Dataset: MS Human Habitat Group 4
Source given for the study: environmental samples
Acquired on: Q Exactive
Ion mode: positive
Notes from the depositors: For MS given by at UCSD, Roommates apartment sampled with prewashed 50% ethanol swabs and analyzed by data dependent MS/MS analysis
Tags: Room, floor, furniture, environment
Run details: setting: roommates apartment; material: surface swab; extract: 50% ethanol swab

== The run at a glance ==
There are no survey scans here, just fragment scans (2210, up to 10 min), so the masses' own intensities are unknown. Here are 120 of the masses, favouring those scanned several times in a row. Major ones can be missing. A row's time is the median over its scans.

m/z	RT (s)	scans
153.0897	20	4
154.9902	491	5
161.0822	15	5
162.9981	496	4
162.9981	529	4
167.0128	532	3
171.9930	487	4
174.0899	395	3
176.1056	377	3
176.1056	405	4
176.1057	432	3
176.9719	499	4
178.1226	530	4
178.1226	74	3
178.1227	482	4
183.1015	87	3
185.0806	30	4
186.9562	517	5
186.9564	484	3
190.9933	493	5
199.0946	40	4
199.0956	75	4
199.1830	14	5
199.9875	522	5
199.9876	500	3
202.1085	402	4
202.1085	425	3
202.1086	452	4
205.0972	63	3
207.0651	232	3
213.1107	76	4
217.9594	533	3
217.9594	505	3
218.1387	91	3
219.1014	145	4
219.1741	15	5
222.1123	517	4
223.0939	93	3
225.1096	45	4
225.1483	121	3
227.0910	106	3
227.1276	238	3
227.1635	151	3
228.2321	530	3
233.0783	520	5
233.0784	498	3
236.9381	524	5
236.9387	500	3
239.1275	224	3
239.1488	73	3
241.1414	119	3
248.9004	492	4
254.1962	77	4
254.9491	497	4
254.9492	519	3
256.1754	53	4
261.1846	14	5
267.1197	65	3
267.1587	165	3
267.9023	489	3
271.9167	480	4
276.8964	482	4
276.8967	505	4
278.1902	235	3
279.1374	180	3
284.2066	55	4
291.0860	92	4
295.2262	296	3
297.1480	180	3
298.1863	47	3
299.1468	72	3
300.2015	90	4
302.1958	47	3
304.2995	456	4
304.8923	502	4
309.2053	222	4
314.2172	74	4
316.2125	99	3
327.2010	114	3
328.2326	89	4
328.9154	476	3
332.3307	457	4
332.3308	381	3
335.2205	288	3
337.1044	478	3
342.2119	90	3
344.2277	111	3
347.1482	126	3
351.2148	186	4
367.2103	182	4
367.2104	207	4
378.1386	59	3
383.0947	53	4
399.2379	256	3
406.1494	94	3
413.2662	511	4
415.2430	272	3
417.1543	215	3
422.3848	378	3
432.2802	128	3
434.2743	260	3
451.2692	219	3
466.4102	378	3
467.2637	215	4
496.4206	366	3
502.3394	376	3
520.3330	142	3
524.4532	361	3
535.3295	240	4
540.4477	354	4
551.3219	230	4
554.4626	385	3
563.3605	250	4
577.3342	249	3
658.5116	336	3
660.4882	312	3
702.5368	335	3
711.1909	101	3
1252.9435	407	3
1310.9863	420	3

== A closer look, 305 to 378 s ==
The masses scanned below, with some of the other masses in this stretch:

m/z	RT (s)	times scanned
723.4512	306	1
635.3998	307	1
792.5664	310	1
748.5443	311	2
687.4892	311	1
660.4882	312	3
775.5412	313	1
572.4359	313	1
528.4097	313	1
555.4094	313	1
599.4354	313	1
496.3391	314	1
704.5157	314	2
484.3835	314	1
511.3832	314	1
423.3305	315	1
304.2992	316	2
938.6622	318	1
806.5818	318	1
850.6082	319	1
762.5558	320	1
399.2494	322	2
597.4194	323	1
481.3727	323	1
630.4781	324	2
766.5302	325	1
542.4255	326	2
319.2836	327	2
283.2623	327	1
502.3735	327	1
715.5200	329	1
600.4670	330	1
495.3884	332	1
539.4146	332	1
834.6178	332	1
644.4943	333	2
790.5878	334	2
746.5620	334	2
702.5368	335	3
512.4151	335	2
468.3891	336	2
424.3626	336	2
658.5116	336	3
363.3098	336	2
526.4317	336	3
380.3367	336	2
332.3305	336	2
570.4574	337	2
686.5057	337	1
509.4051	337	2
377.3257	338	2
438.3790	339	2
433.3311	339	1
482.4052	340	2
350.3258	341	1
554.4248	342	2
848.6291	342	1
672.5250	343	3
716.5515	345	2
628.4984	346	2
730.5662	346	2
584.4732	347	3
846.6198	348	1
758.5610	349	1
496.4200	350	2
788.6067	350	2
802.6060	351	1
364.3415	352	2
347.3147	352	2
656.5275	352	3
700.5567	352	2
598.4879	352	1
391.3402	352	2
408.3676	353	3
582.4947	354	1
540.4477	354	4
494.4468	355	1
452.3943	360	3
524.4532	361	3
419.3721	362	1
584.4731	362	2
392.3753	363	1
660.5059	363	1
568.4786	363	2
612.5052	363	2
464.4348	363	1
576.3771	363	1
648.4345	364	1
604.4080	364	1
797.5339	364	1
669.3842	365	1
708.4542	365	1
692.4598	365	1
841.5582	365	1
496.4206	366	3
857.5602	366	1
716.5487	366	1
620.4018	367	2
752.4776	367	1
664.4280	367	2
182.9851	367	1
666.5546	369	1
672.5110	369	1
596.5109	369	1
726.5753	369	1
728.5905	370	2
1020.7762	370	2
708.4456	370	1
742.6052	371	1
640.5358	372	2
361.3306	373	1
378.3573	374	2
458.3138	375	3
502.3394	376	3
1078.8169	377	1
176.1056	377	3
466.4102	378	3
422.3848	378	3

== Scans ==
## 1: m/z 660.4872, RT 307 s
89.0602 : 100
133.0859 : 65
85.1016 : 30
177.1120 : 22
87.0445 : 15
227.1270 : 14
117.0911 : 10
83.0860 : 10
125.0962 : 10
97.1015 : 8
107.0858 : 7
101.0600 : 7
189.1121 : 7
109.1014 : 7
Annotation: [M+NH4]+ of C32H66O12; a weak lead is CCCCCCCCCCOCCOCCOCCOCCOCCOCCOCCOCCOCCOCCOCCO or something close to it. Class: Organooxygen compounds.
Fragment ions:
83.0860 = C6H11+
85.1016 = C6H13+
87.0445 = C4H7O2+
89.0602 = C4H9O2+
97.1015 = C7H13+
101.0600 = C5H9O2+
107.0858 = C8H11+
109.1014 = C8H13+
117.0911 = C6H13O2+
125.0962 = C8H13O+
177.1120 = C8H17O4+
189.1121 = C9H17O4+
227.1270 = C12H19O4+
Ranked candidates for C32H66O12 [M+NH4]+:
0.37 CCCCCCCCCCOCCOCCOCCOCCOCCOCCOCCOCCOCCOCCOCCO
0.63 not listed

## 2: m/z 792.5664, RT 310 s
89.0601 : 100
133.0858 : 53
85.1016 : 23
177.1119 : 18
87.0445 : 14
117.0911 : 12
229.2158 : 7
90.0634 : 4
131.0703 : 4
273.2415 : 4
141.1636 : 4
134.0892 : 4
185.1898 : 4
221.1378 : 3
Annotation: [M+NH4]+ of C38H78O15; a weak lead is CCCCCCCCCCOCCOCCOCCOCCOCCOCCOCCOCCOCCOCCOCCOCCOCCOCCO or something close to it. Class: Organooxygen compounds.
Fragment ions:
85.1016 = C6H13+
87.0445 = C4H7O2+
89.0601 = C4H9O2+
117.0911 = C6H13O2+
131.0703 = C6H11O3+
177.1119 = C8H17O4+
229.2158 = C14H29O2+
273.2415 = C16H33O3+

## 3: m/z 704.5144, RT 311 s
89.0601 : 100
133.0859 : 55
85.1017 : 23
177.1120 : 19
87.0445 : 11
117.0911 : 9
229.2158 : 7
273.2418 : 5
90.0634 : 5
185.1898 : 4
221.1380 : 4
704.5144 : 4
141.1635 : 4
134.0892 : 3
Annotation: [M+NH4]+ of C34H70O13; a weak lead is CCCCCCCCCCOCCOCCOCCOCCOCCOCCOCCOCCOCCOCCOCCOCCO or something close to it. Class: Organooxygen compounds.
Fragment ions:
85.1017 = C6H13+
87.0445 = C4H7O2+
89.0601 = C4H9O2+
117.0911 = C6H13O2+
177.1120 = C8H17O4+
229.2158 = C14H29O2+
273.2418 = C16H33O3+
704.5144 = precursor

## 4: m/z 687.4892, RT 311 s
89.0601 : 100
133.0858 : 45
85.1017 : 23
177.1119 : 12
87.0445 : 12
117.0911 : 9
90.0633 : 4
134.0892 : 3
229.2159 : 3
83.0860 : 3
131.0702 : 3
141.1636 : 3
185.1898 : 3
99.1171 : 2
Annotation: Elutes with scan 3, and together they fit one molecule, C34H70O13, as [M+NH4]+ there and [M+H]+ here. [M+H]+ of C34H70O13; a weak lead is CCCCCCCCCCOCCOCCOCCOCCOCCOCCOCCOCCOCCOCCOCCOCCO or something close to it.
Fragment ions:
85.1017 = C6H13+
87.0445 = C4H7O2+
89.0601 = C4H9O2+
117.0911 = C6H13O2+
177.1119 = C8H17O4+

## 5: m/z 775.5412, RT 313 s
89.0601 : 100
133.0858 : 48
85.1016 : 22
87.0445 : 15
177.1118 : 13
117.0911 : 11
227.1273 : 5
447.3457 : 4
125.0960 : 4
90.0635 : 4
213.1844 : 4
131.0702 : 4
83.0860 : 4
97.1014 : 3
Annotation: Comes out with scan 2, and the two masses fit one molecule, C38H78O15, as [M+NH4]+ there and [M+H]+ here. So this ion is probably C38H79O15+.
Fragment ions:
85.1016 = C6H13+
87.0445 = C4H7O2+
89.0601 = C4H9O2+
117.0911 = C6H13O2+
125.0960 = C8H13O+
177.1118 = C8H17O4+
213.1844 = C13H25O2+
227.1273 = C12H19O4+
Ranked candidates for C38H78O15 [M+H]+:
0.37 CCCCCCCCCCOCCOCCOCCOCCOCCOCCOCCOCCOCCOCCOCCOCCOCCOCCO
0.63 not listed

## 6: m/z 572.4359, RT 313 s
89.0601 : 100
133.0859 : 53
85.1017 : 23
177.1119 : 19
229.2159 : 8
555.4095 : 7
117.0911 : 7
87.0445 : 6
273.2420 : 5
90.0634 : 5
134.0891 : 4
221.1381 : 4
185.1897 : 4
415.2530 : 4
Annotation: [M+NH4]+ of C28H58O10; a weak lead is CCCCCCCCCCOCCOCCOCCOCCOCCOCCOCCOCCOCCO or something close to it. Class: Organooxygen compounds.
Fragment ions:
85.1017 = C6H13+
87.0445 = C4H7O2+
89.0601 = C4H9O2+
117.0911 = C6H13O2+
177.1119 = C8H17O4+
221.1381 = C10H21O5+
229.2159 = C14H29O2+
273.2420 = C16H33O3+
555.4095 = C28H59O10+ (NH3 lost)

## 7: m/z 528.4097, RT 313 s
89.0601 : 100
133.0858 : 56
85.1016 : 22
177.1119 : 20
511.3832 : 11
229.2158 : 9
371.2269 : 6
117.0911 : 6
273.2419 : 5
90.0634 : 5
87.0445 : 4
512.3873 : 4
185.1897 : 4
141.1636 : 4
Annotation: [M+NH4]+ of C26H54O9; a weak lead is CCCCCCCCCCOCCOCCOCCOCCOCCOCCOCCOCCO or something close to it. Class: Organooxygen compounds.
Fragment ions:
85.1016 = C6H13+
87.0445 = C4H7O2+
89.0601 = C4H9O2+
117.0911 = C6H13O2+
177.1119 = C8H17O4+
185.1897 = C12H25O+
229.2158 = C14H29O2+
273.2419 = C16H33O3+
371.2269 = C16H35O9+
511.3832 = C26H55O9+ (NH3 lost)

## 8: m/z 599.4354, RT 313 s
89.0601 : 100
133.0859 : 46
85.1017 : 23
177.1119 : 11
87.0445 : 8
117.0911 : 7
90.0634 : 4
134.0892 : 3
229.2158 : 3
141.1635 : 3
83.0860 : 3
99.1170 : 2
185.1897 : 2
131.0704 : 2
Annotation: [M+H]+ of C30H62O11; a weak lead is CCCCCCCCCCOCCOCCOCCOCCOCCOCCOCCOCCOCCOCCO or something close to it. Class: Organooxygen compounds.
Fragment ions:
85.1017 = C6H13+
87.0445 = C4H7O2+
89.0601 = C4H9O2+
117.0911 = C6H13O2+
177.1119 = C8H17O4+

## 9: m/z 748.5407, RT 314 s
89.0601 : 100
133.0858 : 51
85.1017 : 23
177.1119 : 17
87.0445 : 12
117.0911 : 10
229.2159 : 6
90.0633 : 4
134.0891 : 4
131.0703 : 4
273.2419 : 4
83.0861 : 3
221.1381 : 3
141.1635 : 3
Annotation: [M+NH4]+ of C36H74O14; a weak lead is CCCCCCCCCCOCCOCCOCCOCCOCCOCCOCCOCCOCCOCCOCCOCCOCCO or something close to it. Class: Organooxygen compounds.
Fragment ions:
85.1017 = C6H13+
87.0445 = C4H7O2+
89.0601 = C4H9O2+
117.0911 = C6H13O2+
177.1119 = C8H17O4+
229.2159 = C14H29O2+

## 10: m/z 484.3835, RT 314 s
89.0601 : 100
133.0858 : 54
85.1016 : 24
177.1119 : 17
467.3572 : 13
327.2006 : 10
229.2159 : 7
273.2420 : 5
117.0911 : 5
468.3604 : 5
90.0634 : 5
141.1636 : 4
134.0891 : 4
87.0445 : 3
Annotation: [M+NH4]+ of C24H50O8; a weak lead is CCCCCCCCCCOCCOCCOCCOCCOCCOCCOCCO or something close to it.
Fragment ions:
85.1016 = C6H13+
89.0601 = C4H9O2+
117.0911 = C6H13O2+
141.1636 = C10H21+
177.1119 = C8H17O4+
229.2159 = C14H29O2+
327.2006 = C14H31O8+
467.3572 = C24H51O8+ (NH3 lost)

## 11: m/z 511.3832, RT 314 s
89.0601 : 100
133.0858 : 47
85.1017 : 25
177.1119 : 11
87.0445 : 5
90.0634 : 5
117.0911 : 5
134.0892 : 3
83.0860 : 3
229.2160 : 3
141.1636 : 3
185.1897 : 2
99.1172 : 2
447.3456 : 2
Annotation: Elutes with scan 7, and the two masses fit one molecule, C26H54O9, as [M+NH4]+ there and [M+H]+ here. [M+H]+ of C26H54O9; a weak lead is CCCCCCCCCCOCCOCCOCCOCCOCCOCCOCCOCCO or something close to it. Class: Organooxygen compounds.
Fragment ions:
85.1017 = C6H13+
87.0445 = C4H7O2+
89.0601 = C4H9O2+
117.0911 = C6H13O2+
177.1119 = C8H17O4+

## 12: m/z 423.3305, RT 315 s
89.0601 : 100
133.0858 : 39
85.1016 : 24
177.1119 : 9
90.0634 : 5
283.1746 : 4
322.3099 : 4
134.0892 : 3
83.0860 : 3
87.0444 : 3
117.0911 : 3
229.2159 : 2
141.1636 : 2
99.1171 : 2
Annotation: [M+H]+ of C22H46O7; a weak lead is CCCCCCCCCCOCCOCCOCCOCCOCCOCCO or something close to it. Class: Organooxygen compounds.
Fragment ions:
85.1016 = C6H13+
89.0601 = C4H9O2+
177.1119 = C8H17O4+
283.1746 = C12H27O7+

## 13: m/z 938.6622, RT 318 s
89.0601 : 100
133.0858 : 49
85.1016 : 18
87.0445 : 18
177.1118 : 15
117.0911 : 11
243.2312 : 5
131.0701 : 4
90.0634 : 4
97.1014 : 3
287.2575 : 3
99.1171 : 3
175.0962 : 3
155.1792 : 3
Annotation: [M+NH4]+ of C45H92O18; a weak lead is CCCCCCCCCCCOCCOCCOCCOCCOCCOCCOCCOCCOCCOCCOCCOCCOCCOCCOCCOCCOCCO or something close to it.
Fragment ions:
85.1016 = C6H13+
87.0445 = C4H7O2+
89.0601 = C4H9O2+
117.0911 = C6H13O2+
131.0701 = C6H11O3+
177.1118 = C8H17O4+
243.2312 = C15H31O2+

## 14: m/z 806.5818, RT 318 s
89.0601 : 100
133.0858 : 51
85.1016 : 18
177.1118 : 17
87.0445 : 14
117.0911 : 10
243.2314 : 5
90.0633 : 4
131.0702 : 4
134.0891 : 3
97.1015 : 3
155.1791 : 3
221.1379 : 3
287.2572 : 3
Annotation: Ion C39H84NO15+, likely [M+NH4]+ of C39H80O15; structure open. Class: Organooxygen compounds.
Fragment ions:
85.1016 = C6H13+
87.0445 = C4H7O2+
89.0601 = C4H9O2+
117.0911 = C6H13O2+
177.1118 = C8H17O4+
243.2314 = C15H31O2+

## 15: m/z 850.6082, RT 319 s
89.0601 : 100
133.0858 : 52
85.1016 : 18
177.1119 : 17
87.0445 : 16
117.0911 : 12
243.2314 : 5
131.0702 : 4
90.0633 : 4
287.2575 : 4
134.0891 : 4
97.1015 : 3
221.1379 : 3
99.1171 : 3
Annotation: [M+NH4]+ of C41H84O16; a weak lead is CCCCCCCCCCCOCCOCCOCCOCCOCCOCCOCCOCCOCCOCCOCCOCCOCCOCCOCCO or something close to it. Class: Organooxygen compounds.
Fragment ions:
85.1016 = C6H13+
87.0445 = C4H7O2+
89.0601 = C4H9O2+
117.0911 = C6H13O2+
131.0702 = C6H11O3+
177.1119 = C8H17O4+
243.2314 = C15H31O2+
Ranked candidates for C41H84O16 [M+NH4]+:
0.40 CCCCCCCCCCCOCCOCCOCCOCCOCCOCCOCCOCCOCCOCCOCCOCCOCCOCCOCCO
0.60 not listed

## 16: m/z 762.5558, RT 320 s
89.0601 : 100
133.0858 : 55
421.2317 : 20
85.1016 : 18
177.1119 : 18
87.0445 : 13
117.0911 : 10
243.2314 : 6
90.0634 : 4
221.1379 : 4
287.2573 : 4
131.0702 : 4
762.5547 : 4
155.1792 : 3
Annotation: Ion C37H80NO14+, likely [M+NH4]+ of C37H76O14; structure open. Class: Organooxygen compounds.
Fragment ions:
85.1016 = C6H13+
87.0445 = C4H7O2+
89.0601 = C4H9O2+
117.0911 = C6H13O2+
177.1119 = C8H17O4+
243.2314 = C15H31O2+
762.5547 = precursor
Ranked candidates for C37H76O14 [M+NH4]+:
0.46 CCCCCCCCCCCOCCOCCOCCOCCOCCOCCOCCOCCOCCOCCOCCOCCOCCO
0.54 not listed

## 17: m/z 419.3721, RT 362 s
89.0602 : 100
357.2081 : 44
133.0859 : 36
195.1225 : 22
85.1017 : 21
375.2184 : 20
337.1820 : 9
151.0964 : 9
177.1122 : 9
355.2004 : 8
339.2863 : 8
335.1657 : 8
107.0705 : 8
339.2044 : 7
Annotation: [M+H]+ of C24H50O5; a weak lead is 2-[2-[2-(2-hexadecoxyethoxy)ethoxy]ethoxy]ethanol, CCCCCCCCCCCCCCCCOCCOCCOCCOCCO or something close to it.
Fragment ions:
85.1017 = C6H13+
107.0705 = C4H11O3+
151.0964 = C6H15O4+
195.1225 = C8H19O5+
Ranked candidates for C24H50O5 [M+H]+:
0.38 2-[2-[2-(2-hexadecoxyethoxy)ethoxy]ethoxy]ethanol, CCCCCCCCCCCCCCCCOCCOCCOCCOCCO
0.62 not listed

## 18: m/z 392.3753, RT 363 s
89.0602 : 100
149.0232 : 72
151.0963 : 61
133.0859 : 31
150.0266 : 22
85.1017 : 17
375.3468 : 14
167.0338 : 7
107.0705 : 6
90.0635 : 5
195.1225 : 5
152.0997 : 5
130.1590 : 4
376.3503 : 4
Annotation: Tentative composition C22H50NO4+.
Fragment ions:
85.1017 = C6H13+
107.0705 = C4H11O3+
151.0963 = C6H15O4+
375.3468 = C22H47O4+ (NH3 lost)
Ranked candidates for C22H46O4 [M+NH4]+:
0.23 2-[2-(2-hexadecoxyethoxy)ethoxy]ethanol, CCCCCCCCCCCCCCCCOCCOCCOCCO
0.77 not listed

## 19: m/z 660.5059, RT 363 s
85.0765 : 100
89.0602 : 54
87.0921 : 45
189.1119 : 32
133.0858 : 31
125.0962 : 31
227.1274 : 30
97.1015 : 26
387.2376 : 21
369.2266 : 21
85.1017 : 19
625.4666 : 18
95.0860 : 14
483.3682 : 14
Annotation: Low-mass fragments fit 125.0962 C8H13O+, 97.1015 C7H13+, 95.0860 C7H11+, 89.0602 C4H9O2+, 87.0921 C4H11N2+, 85.1017 C6H13+, 85.0765 C4H9N2+. Commonly read as 89.0602 (polyethylene glycol unit), though other structures fit. No confident formula. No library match.

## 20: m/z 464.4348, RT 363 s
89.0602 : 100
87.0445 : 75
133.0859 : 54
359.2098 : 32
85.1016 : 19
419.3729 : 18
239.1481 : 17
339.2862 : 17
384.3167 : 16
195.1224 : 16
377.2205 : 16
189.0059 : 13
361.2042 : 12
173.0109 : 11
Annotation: Low-mass fragments fit 89.0602 C4H9O2+, 87.0445 C4H7O2+, 85.1016 C6H13+. Commonly read as 89.0602 (polyethylene glycol unit), though other structures fit. No confident formula. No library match.

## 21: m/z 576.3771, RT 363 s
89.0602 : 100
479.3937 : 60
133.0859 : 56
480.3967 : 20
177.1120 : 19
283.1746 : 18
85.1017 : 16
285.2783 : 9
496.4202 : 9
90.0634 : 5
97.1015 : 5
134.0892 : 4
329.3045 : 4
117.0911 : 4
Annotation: [M+NH4]+ of C26H54O10S; a weak lead is CCCCCCCCCCCCCCOCCOCCOCCOCCOCCOCCOS(=O)(=O)O or something close to it.
Fragment ions:
85.1017 = C6H13+
89.0602 = C4H9O2+
97.1015 = C7H13+
177.1120 = C8H17O4+
283.1746 = C12H27O7+
285.2783 = C18H37O2+
479.3937 = C26H55O7+ (H3NO3S lost)

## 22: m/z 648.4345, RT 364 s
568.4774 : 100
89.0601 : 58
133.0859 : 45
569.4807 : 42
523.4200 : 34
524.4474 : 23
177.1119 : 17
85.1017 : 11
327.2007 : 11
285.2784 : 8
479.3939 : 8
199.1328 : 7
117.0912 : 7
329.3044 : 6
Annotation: Neutral losses: SO3 to 568.4774. Low-mass fragments fit 117.0912 C6H13O2+, 89.0601 C4H9O2+, 85.1017 C6H13+. Commonly read as 89.0601 (polyethylene glycol unit), though other structures fit. No confident formula. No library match.

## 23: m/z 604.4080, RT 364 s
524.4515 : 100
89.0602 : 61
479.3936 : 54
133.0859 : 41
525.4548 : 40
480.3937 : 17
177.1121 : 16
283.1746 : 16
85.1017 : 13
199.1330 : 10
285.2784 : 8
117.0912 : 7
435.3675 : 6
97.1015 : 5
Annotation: Tentative composition C28H62NO10S+. This spectrum alone may not be enough to confirm it.
Fragment ions:
85.1017 = C6H13+
89.0602 = C4H9O2+
97.1015 = C7H13+
117.0912 = C6H13O2+
177.1121 = C8H17O4+
199.1330 = C11H19O3+
283.1746 = C12H27O7+
285.2784 = C18H37O2+
435.3675 = C24H51O6+
479.3936 = C26H55O7+
Ranked candidates for C28H58O10S [M+NH4]+:
0.42 CCCCCCCCCCCCCCCCOCCOCCOCCOCCOCCOCCOS(=O)(=O)O
0.58 not listed

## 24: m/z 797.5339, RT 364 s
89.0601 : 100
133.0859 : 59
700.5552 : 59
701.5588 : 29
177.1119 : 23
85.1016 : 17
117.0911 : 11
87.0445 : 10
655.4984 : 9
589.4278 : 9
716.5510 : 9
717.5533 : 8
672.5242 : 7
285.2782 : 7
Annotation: Low-mass fragments fit 117.0911 C6H13O2+, 89.0601 C4H9O2+, 87.0445 C4H7O2+, 85.1016 C6H13+. Commonly read as 89.0601 (polyethylene glycol unit), though other structures fit. No confident formula. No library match.

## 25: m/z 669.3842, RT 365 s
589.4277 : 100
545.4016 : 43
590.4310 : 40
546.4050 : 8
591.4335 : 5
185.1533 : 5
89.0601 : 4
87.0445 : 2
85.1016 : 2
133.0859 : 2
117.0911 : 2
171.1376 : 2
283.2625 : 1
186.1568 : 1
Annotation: [M+Na]+ of C30H62O12S; a weak lead is CCCCCCCCCCCCCCOCCOCCOCCOCCOCCOCCOCCOCCOS(=O)(=O)O or something close to it.
Fragment ions:
89.0601 = C4H9O2+
185.1533 = C11H21O2+
545.4016 = C28H58NaO8+
589.4277 = C30H62NaO9+ (SO3 lost)

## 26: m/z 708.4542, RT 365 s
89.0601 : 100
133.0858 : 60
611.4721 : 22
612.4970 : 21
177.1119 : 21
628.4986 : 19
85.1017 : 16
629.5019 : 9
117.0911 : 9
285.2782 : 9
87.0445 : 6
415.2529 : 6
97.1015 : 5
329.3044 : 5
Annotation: Ion C32H70NO13S+, likely [M+NH4]+ of C32H66O13S; structure open. Class: Organic sulfuric acids and derivatives.
Fragment ions:
85.1017 = C6H13+
87.0445 = C4H7O2+
89.0601 = C4H9O2+
97.1015 = C7H13+
117.0911 = C6H13O2+
177.1119 = C8H17O4+
285.2782 = C18H37O2+
329.3044 = C20H41O3+
415.2529 = C18H39O10+
611.4721 = C32H67O10+ (H3NO3S lost)
Ranked candidates for C32H66O13S [M+NH4]+:
0.50 CCCCCCCCCCCCCCOCCOCCOCCOCCOCCOCCOCCOCCOCCOS(=O)(=O)O
0.50 not listed

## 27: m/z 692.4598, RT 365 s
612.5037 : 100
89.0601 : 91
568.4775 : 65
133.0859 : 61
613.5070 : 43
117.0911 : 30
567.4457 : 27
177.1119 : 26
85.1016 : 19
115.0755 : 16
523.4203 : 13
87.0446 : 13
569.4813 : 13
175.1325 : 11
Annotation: Tentative composition C35H66NO12+. This spectrum alone may not be enough to confirm it.
Fragment ions:
85.1016 = C6H13+
87.0446 = C4H7O2+
89.0601 = C4H9O2+
115.0755 = C6H11O2+
117.0911 = C6H13O2+
175.1325 = C9H19O3+
177.1119 = C8H17O4+
523.4203 = C28H59O8+
567.4457 = C30H63O9+
Ranked candidates for C35H62O12 [M+NH4]+:
0.10 CCCCCCCCc1ccc(OCCOCCOCCOCCOCCOCCOCCOCCOCCOCCC(=O)O)cc1
0.03 CCCCCCCCc1ccc(OCCOCCOCCOCCOCCOCCOCCOCCOCCOCC(=O)OC)cc1
0.87 not listed

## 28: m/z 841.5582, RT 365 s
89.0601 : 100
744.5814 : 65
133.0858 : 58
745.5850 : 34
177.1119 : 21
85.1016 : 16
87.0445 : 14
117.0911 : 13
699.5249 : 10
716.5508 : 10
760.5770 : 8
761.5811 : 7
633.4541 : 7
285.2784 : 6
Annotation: Low-mass fragments fit 117.0911 C6H13O2+, 89.0601 C4H9O2+, 87.0445 C4H7O2+, 85.1016 C6H13+. Commonly read as 89.0601 (polyethylene glycol unit), though other structures fit. No confident formula. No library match.

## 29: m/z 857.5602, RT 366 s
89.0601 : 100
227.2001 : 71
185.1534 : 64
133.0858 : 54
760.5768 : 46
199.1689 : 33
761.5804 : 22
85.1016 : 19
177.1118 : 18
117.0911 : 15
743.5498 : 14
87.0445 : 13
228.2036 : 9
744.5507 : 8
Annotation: Low-mass fragments fit 117.0911 C6H13O2+, 89.0601 C4H9O2+, 87.0445 C4H7O2+, 85.1016 C6H13+. Commonly read as 89.0601 (polyethylene glycol unit), though other structures fit. No confident formula. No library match.

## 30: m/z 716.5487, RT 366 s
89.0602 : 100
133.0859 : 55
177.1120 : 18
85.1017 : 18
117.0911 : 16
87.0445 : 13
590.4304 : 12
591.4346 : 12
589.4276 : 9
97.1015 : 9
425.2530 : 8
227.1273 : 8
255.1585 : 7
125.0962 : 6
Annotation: [M+NH4]+ of C36H74O12; a weak lead is CCCCCCCCCCCCCCOCCOCCOCCOCCOCCOCCOCCOCCOCCOCCOCCO or something close to it. Class: Organooxygen compounds.
Fragment ions:
85.1017 = C6H13+
87.0445 = C4H7O2+
89.0602 = C4H9O2+
97.1015 = C7H13+
117.0911 = C6H13O2+
125.0962 = C8H13O+
177.1120 = C8H17O4+
227.1273 = C12H19O4+
255.1585 = C14H23O4+

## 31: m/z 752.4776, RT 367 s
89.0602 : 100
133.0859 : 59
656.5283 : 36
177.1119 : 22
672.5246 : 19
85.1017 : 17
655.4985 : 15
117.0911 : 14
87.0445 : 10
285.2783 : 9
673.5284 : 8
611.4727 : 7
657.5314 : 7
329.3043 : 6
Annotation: [M+NH4]+ of C34H70O14S; a weak lead is CCCCCCCCCCCCCCOCCOCCOCCOCCOCCOCCOCCOCCOCCOCCOS(=O)(=O)O or something close to it.
Fragment ions:
85.1017 = C6H13+
87.0445 = C4H7O2+
89.0602 = C4H9O2+
117.0911 = C6H13O2+
177.1119 = C8H17O4+
285.2783 = C18H37O2+
329.3043 = C20H41O3+
611.4727 = C32H67O10+
655.4985 = C34H71O11+ (H3NO3S lost)

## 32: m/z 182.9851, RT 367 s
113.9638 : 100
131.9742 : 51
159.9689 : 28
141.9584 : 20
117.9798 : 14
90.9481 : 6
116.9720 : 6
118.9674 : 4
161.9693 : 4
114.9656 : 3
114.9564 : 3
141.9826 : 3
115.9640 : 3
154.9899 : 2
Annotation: Reads as inorganic or metal-containing ion.

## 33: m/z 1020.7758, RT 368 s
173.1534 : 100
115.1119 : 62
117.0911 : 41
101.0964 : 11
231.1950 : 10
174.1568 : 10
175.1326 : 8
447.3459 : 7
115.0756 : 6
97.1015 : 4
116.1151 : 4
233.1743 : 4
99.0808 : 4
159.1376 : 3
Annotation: Tentative composition C52H110NO17+.
Fragment ions:
97.1015 = C7H13+
101.0964 = C6H13O+
115.0756 = C6H11O2+
115.1119 = C7H15O+
117.0911 = C6H13O2+
173.1534 = C10H21O2+
175.1326 = C9H19O3+
231.1950 = C13H27O3+
233.1743 = C12H25O4+
447.3459 = C28H47O4+
Ranked candidates for C52H106O17 [M+NH4]+:
0.48 CCCCOCC(C)OCC(C)OCC(C)OCC(C)OCC(C)OCC(C)OCC(C)OCC(C)OCC(C)OCC(C)OCC(C)OCC(C)OCC(C)OCC(C)OCC(C)OCC(C)O
0.52 not listed

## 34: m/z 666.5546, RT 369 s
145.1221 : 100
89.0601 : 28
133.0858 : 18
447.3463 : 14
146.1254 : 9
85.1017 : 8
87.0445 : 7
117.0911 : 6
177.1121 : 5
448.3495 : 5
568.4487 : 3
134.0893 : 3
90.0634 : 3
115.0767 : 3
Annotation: Low-mass fragments fit 117.0911 C6H13O2+, 89.0601 C4H9O2+, 87.0445 C4H7O2+, 85.1017 C6H13+. Commonly read as 89.0601 (polyethylene glycol unit), though other structures fit. No confident formula. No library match.

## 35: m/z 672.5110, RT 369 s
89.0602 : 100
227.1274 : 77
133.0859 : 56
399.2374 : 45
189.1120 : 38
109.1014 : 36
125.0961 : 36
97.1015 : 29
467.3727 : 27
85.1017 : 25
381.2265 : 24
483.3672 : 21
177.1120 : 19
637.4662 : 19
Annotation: Low-mass fragments fit 125.0961 C8H13O+, 109.1014 C8H13+, 97.1015 C7H13+, 89.0602 C4H9O2+, 85.1017 C6H13+. Commonly read as 89.0602 (polyethylene glycol unit), though other structures fit. No confident formula. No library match.

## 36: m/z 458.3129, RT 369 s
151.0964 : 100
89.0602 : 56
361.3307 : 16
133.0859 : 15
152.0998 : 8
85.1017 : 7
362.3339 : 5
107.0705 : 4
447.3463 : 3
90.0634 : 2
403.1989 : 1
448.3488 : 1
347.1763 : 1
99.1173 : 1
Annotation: [M+NH4]+ of C21H44O7S; probably 2-[2-(2-pentadecoxyethoxy)ethoxy]ethyl hydrogen sulfate, CCCCCCCCCCCCCCCOCCOCCOCCOS(=O)(=O)O or a near isomer.
Fragment ions:
85.1017 = C6H13+
89.0602 = C4H9O2+
107.0705 = C4H11O3+
151.0964 = C6H15O4+
361.3307 = C21H45O4+ (H3NO3S lost)

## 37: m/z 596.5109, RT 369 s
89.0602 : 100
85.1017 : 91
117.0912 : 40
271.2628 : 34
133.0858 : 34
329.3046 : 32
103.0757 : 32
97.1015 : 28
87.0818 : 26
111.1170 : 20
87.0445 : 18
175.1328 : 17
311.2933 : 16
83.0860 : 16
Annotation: [M+NH4]+ of C32H66O8; a weak lead is CCCCCCCCCCCCCCCOCC(C)OCC(C)OCC(C)OCCOCCOCCOCCO or something close to it. Class: Organooxygen compounds.
Fragment ions:
83.0860 = C6H11+
85.1017 = C6H13+
87.0445 = C4H7O2+
97.1015 = C7H13+
103.0757 = C5H11O2+
111.1170 = C8H15+
117.0912 = C6H13O2+
175.1328 = C9H19O3+
271.2628 = C17H35O2+
311.2933 = C20H39O2+

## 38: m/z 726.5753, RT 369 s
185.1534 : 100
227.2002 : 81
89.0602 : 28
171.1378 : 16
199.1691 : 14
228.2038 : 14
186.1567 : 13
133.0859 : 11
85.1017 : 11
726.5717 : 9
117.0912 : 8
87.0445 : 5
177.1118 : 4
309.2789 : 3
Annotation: [M+NH4]+ of C38H76O11; a weak lead is CCCCCCCCCCCC(=O)OCCOCCOCCOCCOCCOCCOCCOCCOCCOCCCCCCCC or something close to it. A better scan would help confirm this.
Fragment ions:
85.1017 = C6H13+
87.0445 = C4H7O2+
117.0912 = C6H13O2+
171.1378 = C10H19O2+
185.1534 = C11H21O2+
199.1691 = C12H23O2+
227.2002 = C14H27O2+
726.5717 = precursor

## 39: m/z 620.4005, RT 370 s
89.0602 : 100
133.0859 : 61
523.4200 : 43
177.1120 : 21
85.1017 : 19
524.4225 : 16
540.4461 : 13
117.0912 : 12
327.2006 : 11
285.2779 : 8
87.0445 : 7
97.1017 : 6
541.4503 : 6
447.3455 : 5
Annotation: [M+NH4]+ of C28H58O11S; probably CCCCCCCCCCCCCCOCCOCCOCCOCCOCCOCCOCCOS(=O)(=O)O or a near isomer. Class: Organic sulfuric acids and derivatives.
Fragment ions:
85.1017 = C6H13+
87.0445 = C4H7O2+
89.0602 = C4H9O2+
97.1017 = C7H13+
117.0912 = C6H13O2+
177.1120 = C8H17O4+
285.2779 = C18H37O2+
327.2006 = C14H31O8+
523.4200 = C28H59O8+ (H3NO3S lost)

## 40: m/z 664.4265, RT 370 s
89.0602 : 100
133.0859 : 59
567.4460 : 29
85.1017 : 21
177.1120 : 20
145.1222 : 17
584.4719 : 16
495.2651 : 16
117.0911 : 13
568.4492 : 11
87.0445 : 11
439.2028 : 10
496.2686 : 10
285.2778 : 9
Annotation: Comes out with scan 25, and the two masses fit one molecule, C30H62O12S, as [M+Na]+ there and [M+NH4]+ here. That would make the ion C30H66NO12S+.
Fragment ions:
85.1017 = C6H13+
87.0445 = C4H7O2+
89.0602 = C4H9O2+
117.0911 = C6H13O2+
145.1222 = C8H17O2+
177.1120 = C8H17O4+
285.2778 = C18H37O2+
567.4460 = C30H63O9+ (H3NO3S lost)
Ranked candidates for C30H62O12S [M+NH4]+:
0.50 CCCCCCCCCCCCCCOCCOCCOCCOCCOCCOCCOCCOCCOS(=O)(=O)O
0.50 not listed

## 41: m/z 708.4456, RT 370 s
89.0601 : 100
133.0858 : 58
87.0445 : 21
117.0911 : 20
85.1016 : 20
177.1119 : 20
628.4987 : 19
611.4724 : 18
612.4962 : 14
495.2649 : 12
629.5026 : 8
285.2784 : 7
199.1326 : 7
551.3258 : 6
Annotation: Low-mass fragments fit 117.0911 C6H13O2+, 89.0601 C4H9O2+, 87.0445 C4H7O2+, 85.1016 C6H13+. Commonly read as 89.0601 (polyethylene glycol unit), though other structures fit. No confident formula. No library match.

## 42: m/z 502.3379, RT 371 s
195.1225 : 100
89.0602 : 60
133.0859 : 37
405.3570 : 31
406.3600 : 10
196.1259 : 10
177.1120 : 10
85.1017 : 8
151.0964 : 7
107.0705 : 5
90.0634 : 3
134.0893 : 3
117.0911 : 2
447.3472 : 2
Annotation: [M+NH4]+ of C23H48O8S; a weak lead is CCCCCCCCCCCCCCCOCCOCCOCCOCCOS(=O)(=O)O or something close to it. Class: Organic sulfuric acids and derivatives.
Fragment ions:
85.1017 = C6H13+
89.0602 = C4H9O2+
107.0705 = C4H11O3+
151.0964 = C6H15O4+
177.1120 = C8H17O4+
195.1225 = C8H19O5+
405.3570 = C23H49O5+ (H3NO3S lost)

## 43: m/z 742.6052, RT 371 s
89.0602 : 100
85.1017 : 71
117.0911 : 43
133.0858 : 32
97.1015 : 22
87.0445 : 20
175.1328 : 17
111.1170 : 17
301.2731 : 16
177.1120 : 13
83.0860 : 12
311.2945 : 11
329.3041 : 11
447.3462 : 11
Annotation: Ion C39H84NO11+, likely [M+NH4]+ of C39H80O11; structure open. Class: Organooxygen compounds.
Fragment ions:
83.0860 = C6H11+
85.1017 = C6H13+
87.0445 = C4H7O2+
97.1015 = C7H13+
111.1170 = C8H15+
117.0911 = C6H13O2+
175.1328 = C9H19O3+
301.2731 = C18H37O3+
311.2945 = C20H39O2+
329.3041 = C20H41O3+

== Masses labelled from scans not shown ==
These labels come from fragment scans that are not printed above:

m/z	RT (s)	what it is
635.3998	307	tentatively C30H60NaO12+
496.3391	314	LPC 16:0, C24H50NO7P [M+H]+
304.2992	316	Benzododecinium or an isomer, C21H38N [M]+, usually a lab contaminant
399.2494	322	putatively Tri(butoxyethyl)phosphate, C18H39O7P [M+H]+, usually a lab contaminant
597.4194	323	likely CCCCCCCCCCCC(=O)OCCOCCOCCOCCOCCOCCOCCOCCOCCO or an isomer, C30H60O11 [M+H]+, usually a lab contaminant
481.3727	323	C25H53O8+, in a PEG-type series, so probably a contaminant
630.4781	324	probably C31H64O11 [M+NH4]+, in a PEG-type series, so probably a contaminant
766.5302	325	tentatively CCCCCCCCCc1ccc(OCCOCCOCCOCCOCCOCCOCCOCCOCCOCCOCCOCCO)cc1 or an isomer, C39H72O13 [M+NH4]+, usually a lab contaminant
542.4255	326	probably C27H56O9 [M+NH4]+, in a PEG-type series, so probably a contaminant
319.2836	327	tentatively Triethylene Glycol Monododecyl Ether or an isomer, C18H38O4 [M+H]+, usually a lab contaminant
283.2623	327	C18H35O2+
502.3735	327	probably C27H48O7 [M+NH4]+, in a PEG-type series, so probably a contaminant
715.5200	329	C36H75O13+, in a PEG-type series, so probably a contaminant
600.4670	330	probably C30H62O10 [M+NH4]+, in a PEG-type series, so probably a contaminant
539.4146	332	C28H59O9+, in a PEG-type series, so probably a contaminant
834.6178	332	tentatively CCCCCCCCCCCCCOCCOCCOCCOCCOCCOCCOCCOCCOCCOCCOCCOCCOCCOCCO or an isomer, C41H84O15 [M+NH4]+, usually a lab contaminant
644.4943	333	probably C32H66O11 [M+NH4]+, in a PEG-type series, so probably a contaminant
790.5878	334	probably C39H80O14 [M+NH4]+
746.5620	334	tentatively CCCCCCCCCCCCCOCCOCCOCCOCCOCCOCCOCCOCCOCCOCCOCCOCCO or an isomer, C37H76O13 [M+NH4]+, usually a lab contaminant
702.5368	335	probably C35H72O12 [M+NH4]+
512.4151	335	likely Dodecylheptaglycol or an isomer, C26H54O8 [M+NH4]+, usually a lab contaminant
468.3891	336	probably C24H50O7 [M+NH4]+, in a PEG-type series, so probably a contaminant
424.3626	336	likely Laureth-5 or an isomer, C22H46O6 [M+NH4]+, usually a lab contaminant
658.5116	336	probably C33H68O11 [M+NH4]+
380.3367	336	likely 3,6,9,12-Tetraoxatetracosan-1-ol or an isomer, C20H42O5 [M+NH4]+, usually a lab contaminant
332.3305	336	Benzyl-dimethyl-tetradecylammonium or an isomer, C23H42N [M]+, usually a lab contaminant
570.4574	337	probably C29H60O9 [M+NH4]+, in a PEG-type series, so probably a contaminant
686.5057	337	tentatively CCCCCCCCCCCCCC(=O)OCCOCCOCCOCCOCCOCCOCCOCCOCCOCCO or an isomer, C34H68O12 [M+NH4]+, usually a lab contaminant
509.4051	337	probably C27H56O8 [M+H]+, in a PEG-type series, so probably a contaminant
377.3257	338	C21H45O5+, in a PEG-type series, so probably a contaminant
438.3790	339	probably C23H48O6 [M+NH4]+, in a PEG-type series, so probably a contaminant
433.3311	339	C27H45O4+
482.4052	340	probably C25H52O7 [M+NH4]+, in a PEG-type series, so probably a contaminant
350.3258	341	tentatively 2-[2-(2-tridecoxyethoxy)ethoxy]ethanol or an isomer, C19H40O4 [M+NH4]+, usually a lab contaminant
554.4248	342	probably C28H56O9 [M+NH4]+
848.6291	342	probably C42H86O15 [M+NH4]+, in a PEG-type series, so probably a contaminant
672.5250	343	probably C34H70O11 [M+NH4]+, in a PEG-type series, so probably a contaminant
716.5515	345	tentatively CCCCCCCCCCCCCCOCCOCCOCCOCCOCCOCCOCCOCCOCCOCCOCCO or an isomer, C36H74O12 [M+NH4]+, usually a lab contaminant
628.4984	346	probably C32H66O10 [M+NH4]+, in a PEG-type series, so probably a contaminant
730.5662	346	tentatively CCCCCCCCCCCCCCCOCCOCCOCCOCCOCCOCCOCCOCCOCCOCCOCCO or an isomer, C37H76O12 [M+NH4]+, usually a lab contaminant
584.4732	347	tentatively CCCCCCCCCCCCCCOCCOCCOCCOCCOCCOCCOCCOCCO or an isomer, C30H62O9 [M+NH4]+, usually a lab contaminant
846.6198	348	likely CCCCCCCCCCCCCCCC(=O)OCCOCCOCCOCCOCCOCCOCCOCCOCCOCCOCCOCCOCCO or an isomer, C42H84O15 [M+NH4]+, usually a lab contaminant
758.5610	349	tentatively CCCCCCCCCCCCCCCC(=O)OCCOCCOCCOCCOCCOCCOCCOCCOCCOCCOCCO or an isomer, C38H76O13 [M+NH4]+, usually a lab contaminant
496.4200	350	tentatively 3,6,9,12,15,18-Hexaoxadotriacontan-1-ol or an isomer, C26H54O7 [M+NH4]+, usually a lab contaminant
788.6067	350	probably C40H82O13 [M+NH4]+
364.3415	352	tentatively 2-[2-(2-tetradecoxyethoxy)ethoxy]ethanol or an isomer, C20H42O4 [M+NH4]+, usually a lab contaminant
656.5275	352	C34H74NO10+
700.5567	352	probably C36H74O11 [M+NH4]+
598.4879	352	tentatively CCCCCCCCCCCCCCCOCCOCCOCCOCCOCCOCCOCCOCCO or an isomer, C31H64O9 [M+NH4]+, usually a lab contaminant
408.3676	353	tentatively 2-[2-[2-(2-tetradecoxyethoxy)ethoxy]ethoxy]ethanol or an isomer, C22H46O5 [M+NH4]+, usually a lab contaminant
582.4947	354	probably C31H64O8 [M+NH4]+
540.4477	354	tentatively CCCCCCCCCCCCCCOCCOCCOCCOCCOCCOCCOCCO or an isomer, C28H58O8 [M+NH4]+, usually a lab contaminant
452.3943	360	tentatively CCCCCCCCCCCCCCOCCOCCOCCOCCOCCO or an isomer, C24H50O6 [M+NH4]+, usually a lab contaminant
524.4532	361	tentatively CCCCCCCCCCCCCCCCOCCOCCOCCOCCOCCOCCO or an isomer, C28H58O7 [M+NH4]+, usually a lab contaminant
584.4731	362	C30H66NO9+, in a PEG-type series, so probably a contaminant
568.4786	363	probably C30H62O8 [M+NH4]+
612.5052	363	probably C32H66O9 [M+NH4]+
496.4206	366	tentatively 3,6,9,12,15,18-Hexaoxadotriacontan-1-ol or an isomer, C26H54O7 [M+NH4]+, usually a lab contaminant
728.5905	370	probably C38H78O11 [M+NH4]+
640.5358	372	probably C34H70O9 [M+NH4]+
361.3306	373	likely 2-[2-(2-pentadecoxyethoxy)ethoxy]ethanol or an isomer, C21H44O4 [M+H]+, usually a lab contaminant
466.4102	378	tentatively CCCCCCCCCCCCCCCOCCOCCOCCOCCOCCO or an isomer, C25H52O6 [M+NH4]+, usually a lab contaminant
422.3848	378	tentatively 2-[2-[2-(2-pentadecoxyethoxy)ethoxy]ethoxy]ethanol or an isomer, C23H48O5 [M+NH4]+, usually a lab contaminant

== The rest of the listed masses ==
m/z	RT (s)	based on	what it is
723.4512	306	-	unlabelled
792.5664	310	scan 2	tentatively CCCCCCCCCCOCCOCCOCCOCCOCCOCCOCCOCCOCCOCCOCCOCCOCCOCCO or an isomer, C38H78O15 [M+NH4]+, usually a lab contaminant
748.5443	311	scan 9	tentatively CCCCCCCCCCOCCOCCOCCOCCOCCOCCOCCOCCOCCOCCOCCOCCOCCO or an isomer, C36H74O14 [M+NH4]+, usually a lab contaminant
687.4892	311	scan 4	tentatively CCCCCCCCCCOCCOCCOCCOCCOCCOCCOCCOCCOCCOCCOCCOCCO or an isomer, C34H70O13 [M+H]+, usually a lab contaminant
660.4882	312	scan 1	tentatively CCCCCCCCCCOCCOCCOCCOCCOCCOCCOCCOCCOCCOCCOCCO or an isomer, C32H66O12 [M+NH4]+, usually a lab contaminant
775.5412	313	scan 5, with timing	probably [M+H]+ of the molecule that gives 792.5664 (C38H78O15), usually a lab contaminant
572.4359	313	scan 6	tentatively CCCCCCCCCCOCCOCCOCCOCCOCCOCCOCCOCCOCCO or an isomer, C28H58O10 [M+NH4]+, usually a lab contaminant
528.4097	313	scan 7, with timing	probably [M+NH4]+ of the molecule that gives 511.3832 (tentatively CCCCCCCCCCOCCOCCOCCOCCOCCOCCOCCOCCO or an isomer), usually a lab contaminant
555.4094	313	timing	probably [M+H]+ of the molecule that gives 572.4359 (tentatively CCCCCCCCCCOCCOCCOCCOCCOCCOCCOCCOCCOCCO or an isomer), usually a lab contaminant
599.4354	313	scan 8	tentatively CCCCCCCCCCOCCOCCOCCOCCOCCOCCOCCOCCOCCOCCO or an isomer, C30H62O11 [M+H]+, usually a lab contaminant
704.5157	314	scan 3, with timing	probably [M+NH4]+ of the molecule that gives 687.4892 (C34H70O13), usually a lab contaminant
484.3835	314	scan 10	tentatively CCCCCCCCCCOCCOCCOCCOCCOCCOCCOCCO or an isomer, C24H50O8 [M+NH4]+, usually a lab contaminant
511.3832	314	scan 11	tentatively CCCCCCCCCCOCCOCCOCCOCCOCCOCCOCCOCCO or an isomer, C26H54O9 [M+H]+, usually a lab contaminant
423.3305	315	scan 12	tentatively CCCCCCCCCCOCCOCCOCCOCCOCCOCCO or an isomer, C22H46O7 [M+H]+, usually a lab contaminant
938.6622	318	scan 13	tentatively CCCCCCCCCCCOCCOCCOCCOCCOCCOCCOCCOCCOCCOCCOCCOCCOCCOCCOCCOCCOCCO or an isomer, C45H92O18 [M+NH4]+, usually a lab contaminant
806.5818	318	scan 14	probably C39H80O15 [M+NH4]+, in a PEG-type series, so probably a contaminant
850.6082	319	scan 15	tentatively CCCCCCCCCCCOCCOCCOCCOCCOCCOCCOCCOCCOCCOCCOCCOCCOCCOCCOCCO or an isomer, C41H84O16 [M+NH4]+, usually a lab contaminant
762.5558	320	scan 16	probably C37H76O14 [M+NH4]+, in a PEG-type series, so probably a contaminant
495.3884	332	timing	probably [M+H]+ of the molecule that gives 512.4151 (likely Dodecylheptaglycol or an isomer), usually a lab contaminant
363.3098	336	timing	probably [M+H]+ of the molecule that gives 380.3367 (likely 3,6,9,12-Tetraoxatetracosan-1-ol or an isomer), usually a lab contaminant
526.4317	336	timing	probably [M+NH4]+ of the molecule that gives 509.4051 (C27H56O8), in a PEG-type series, so probably a contaminant
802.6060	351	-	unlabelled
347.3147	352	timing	probably [M+H]+ of the molecule that gives 364.3415 (tentatively 2-[2-(2-tetradecoxyethoxy)ethoxy]ethanol or an isomer), usually a lab contaminant
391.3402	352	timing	probably [M+H]+ of the molecule that gives 408.3676 (C22H46O5), usually a lab contaminant
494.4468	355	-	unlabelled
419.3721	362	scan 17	tentatively 2-[2-[2-(2-hexadecoxyethoxy)ethoxy]ethoxy]ethanol or an isomer, C24H50O5 [M+H]+, usually a lab contaminant
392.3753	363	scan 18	tentatively C22H50NO4+
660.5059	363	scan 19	unlabelled
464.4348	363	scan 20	unlabelled
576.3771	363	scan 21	tentatively CCCCCCCCCCCCCCOCCOCCOCCOCCOCCOCCOS(=O)(=O)O or an isomer, C26H54O10S [M+NH4]+, usually a lab contaminant
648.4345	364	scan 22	unlabelled
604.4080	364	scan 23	tentatively C28H62NO10S+
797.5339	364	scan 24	unlabelled
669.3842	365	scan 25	tentatively CCCCCCCCCCCCCCOCCOCCOCCOCCOCCOCCOCCOCCOS(=O)(=O)O or an isomer, C30H62O12S [M+Na]+, usually a lab contaminant
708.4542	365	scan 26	probably C32H66O13S [M+NH4]+, in a PEG-type series, so probably a contaminant
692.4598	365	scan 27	tentatively C35H66NO12+
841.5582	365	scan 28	unlabelled
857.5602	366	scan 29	unlabelled
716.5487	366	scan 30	tentatively CCCCCCCCCCCCCCOCCOCCOCCOCCOCCOCCOCCOCCOCCOCCOCCO or an isomer, C36H74O12 [M+NH4]+, usually a lab contaminant
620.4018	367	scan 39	likely CCCCCCCCCCCCCCOCCOCCOCCOCCOCCOCCOCCOS(=O)(=O)O or an isomer, C28H58O11S [M+NH4]+, usually a lab contaminant
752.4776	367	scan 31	tentatively CCCCCCCCCCCCCCOCCOCCOCCOCCOCCOCCOCCOCCOCCOCCOS(=O)(=O)O or an isomer, C34H70O14S [M+NH4]+, usually a lab contaminant
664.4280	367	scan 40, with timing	probably [M+NH4]+ of the molecule that gives 669.3842 (C30H62O12S), usually a lab contaminant
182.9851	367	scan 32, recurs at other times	probably an inorganic or metal-containing ion (perhaps background, or a peak's tail)
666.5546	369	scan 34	unlabelled
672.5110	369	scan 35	unlabelled
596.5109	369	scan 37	tentatively CCCCCCCCCCCCCCCOCC(C)OCC(C)OCC(C)OCCOCCOCCOCCO or an isomer, C32H66O8 [M+NH4]+, usually a lab contaminant
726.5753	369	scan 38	tentatively CCCCCCCCCCCC(=O)OCCOCCOCCOCCOCCOCCOCCOCCOCCOCCCCCCCC or an isomer, C38H76O11 [M+NH4]+, usually a lab contaminant
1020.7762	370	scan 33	tentatively C52H110NO17+
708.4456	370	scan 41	unlabelled
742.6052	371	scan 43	probably C39H80O11 [M+NH4]+
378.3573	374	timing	probably [M+NH4]+ of the molecule that gives 361.3306 (likely 2-[2-(2-pentadecoxyethoxy)ethoxy]ethanol or an isomer), usually a lab contaminant
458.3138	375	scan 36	likely 2-[2-(2-pentadecoxyethoxy)ethoxy]ethyl hydrogen sulfate or an isomer, C21H44O7S [M+NH4]+, usually a lab contaminant
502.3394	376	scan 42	tentatively CCCCCCCCCCCCCCCOCCOCCOCCOCCOS(=O)(=O)O or an isomer, C23H48O8S [M+NH4]+, usually a lab contaminant
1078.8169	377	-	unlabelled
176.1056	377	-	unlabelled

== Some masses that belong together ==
- At 310 s, 2 masses probably come from one molecule, tentatively CCCCCCCCCCOCCOCCOCCOCCOCCOCCOCCOCCOCCOCCOCCOCCOCCOCCO or an isomer (C38H78O15), usually a lab contaminant: 792.5664 [M+NH4]+ and 775.5412 [M+H]+.
- At 311 s, 2 masses probably come from one molecule, tentatively CCCCCCCCCCOCCOCCOCCOCCOCCOCCOCCOCCOCCOCCOCCOCCO or an isomer (C34H70O13), usually a lab contaminant: 687.4892 [M+H]+ and 704.5157 [M+NH4]+.
- At 313 s, 2 masses probably come from one molecule, tentatively CCCCCCCCCCOCCOCCOCCOCCOCCOCCOCCOCCOCCO or an isomer (C28H58O10), usually a lab contaminant: 572.4359 [M+NH4]+ and 555.4094 [M+H]+.
- At 314 s, 2 masses probably come from one molecule, tentatively CCCCCCCCCCOCCOCCOCCOCCOCCOCCOCCOCCO or an isomer (C26H54O9), usually a lab contaminant: 511.3832 [M+H]+ and 528.4097 [M+NH4]+.
- At 335 s, 2 masses probably come from one molecule, likely Dodecylheptaglycol or an isomer (C26H54O8), usually a lab contaminant: 512.4151 [M+NH4]+ and 495.3884 [M+H]+.
- At 336 s, 2 masses probably come from one molecule, likely 3,6,9,12-Tetraoxatetracosan-1-ol or an isomer (C20H42O5), usually a lab contaminant: 380.3367 [M+NH4]+ and 363.3098 [M+H]+.
- At 337 s, 2 masses probably come from one molecule, C27H56O8, in a PEG-type series, so probably a contaminant: 509.4051 [M+H]+ and 526.4317 [M+NH4]+.
- At 352 s, 2 masses probably come from one molecule, tentatively 2-[2-(2-tetradecoxyethoxy)ethoxy]ethanol or an isomer (C20H42O4), usually a lab contaminant: 364.3415 [M+NH4]+ and 347.3147 [M+H]+.
- At 353 s, 2 masses probably come from one molecule, tentatively 2-[2-[2-(2-tetradecoxyethoxy)ethoxy]ethoxy]ethanol or an isomer (C22H46O5), usually a lab contaminant: 408.3676 [M+NH4]+ and 391.3402 [M+H]+.
- At 365 s, 2 masses probably come from one molecule, tentatively CCCCCCCCCCCCCCOCCOCCOCCOCCOCCOCCOCCOCCOS(=O)(=O)O or an isomer (C30H62O12S), usually a lab contaminant: 669.3842 [M+Na]+ and 664.4280 [M+NH4]+.
- At 373 s, 2 masses probably come from one molecule, likely 2-[2-(2-pentadecoxyethoxy)ethoxy]ethanol or an isomer (C21H44O4), usually a lab contaminant: 361.3306 [M+H]+ and 378.3573 [M+NH4]+.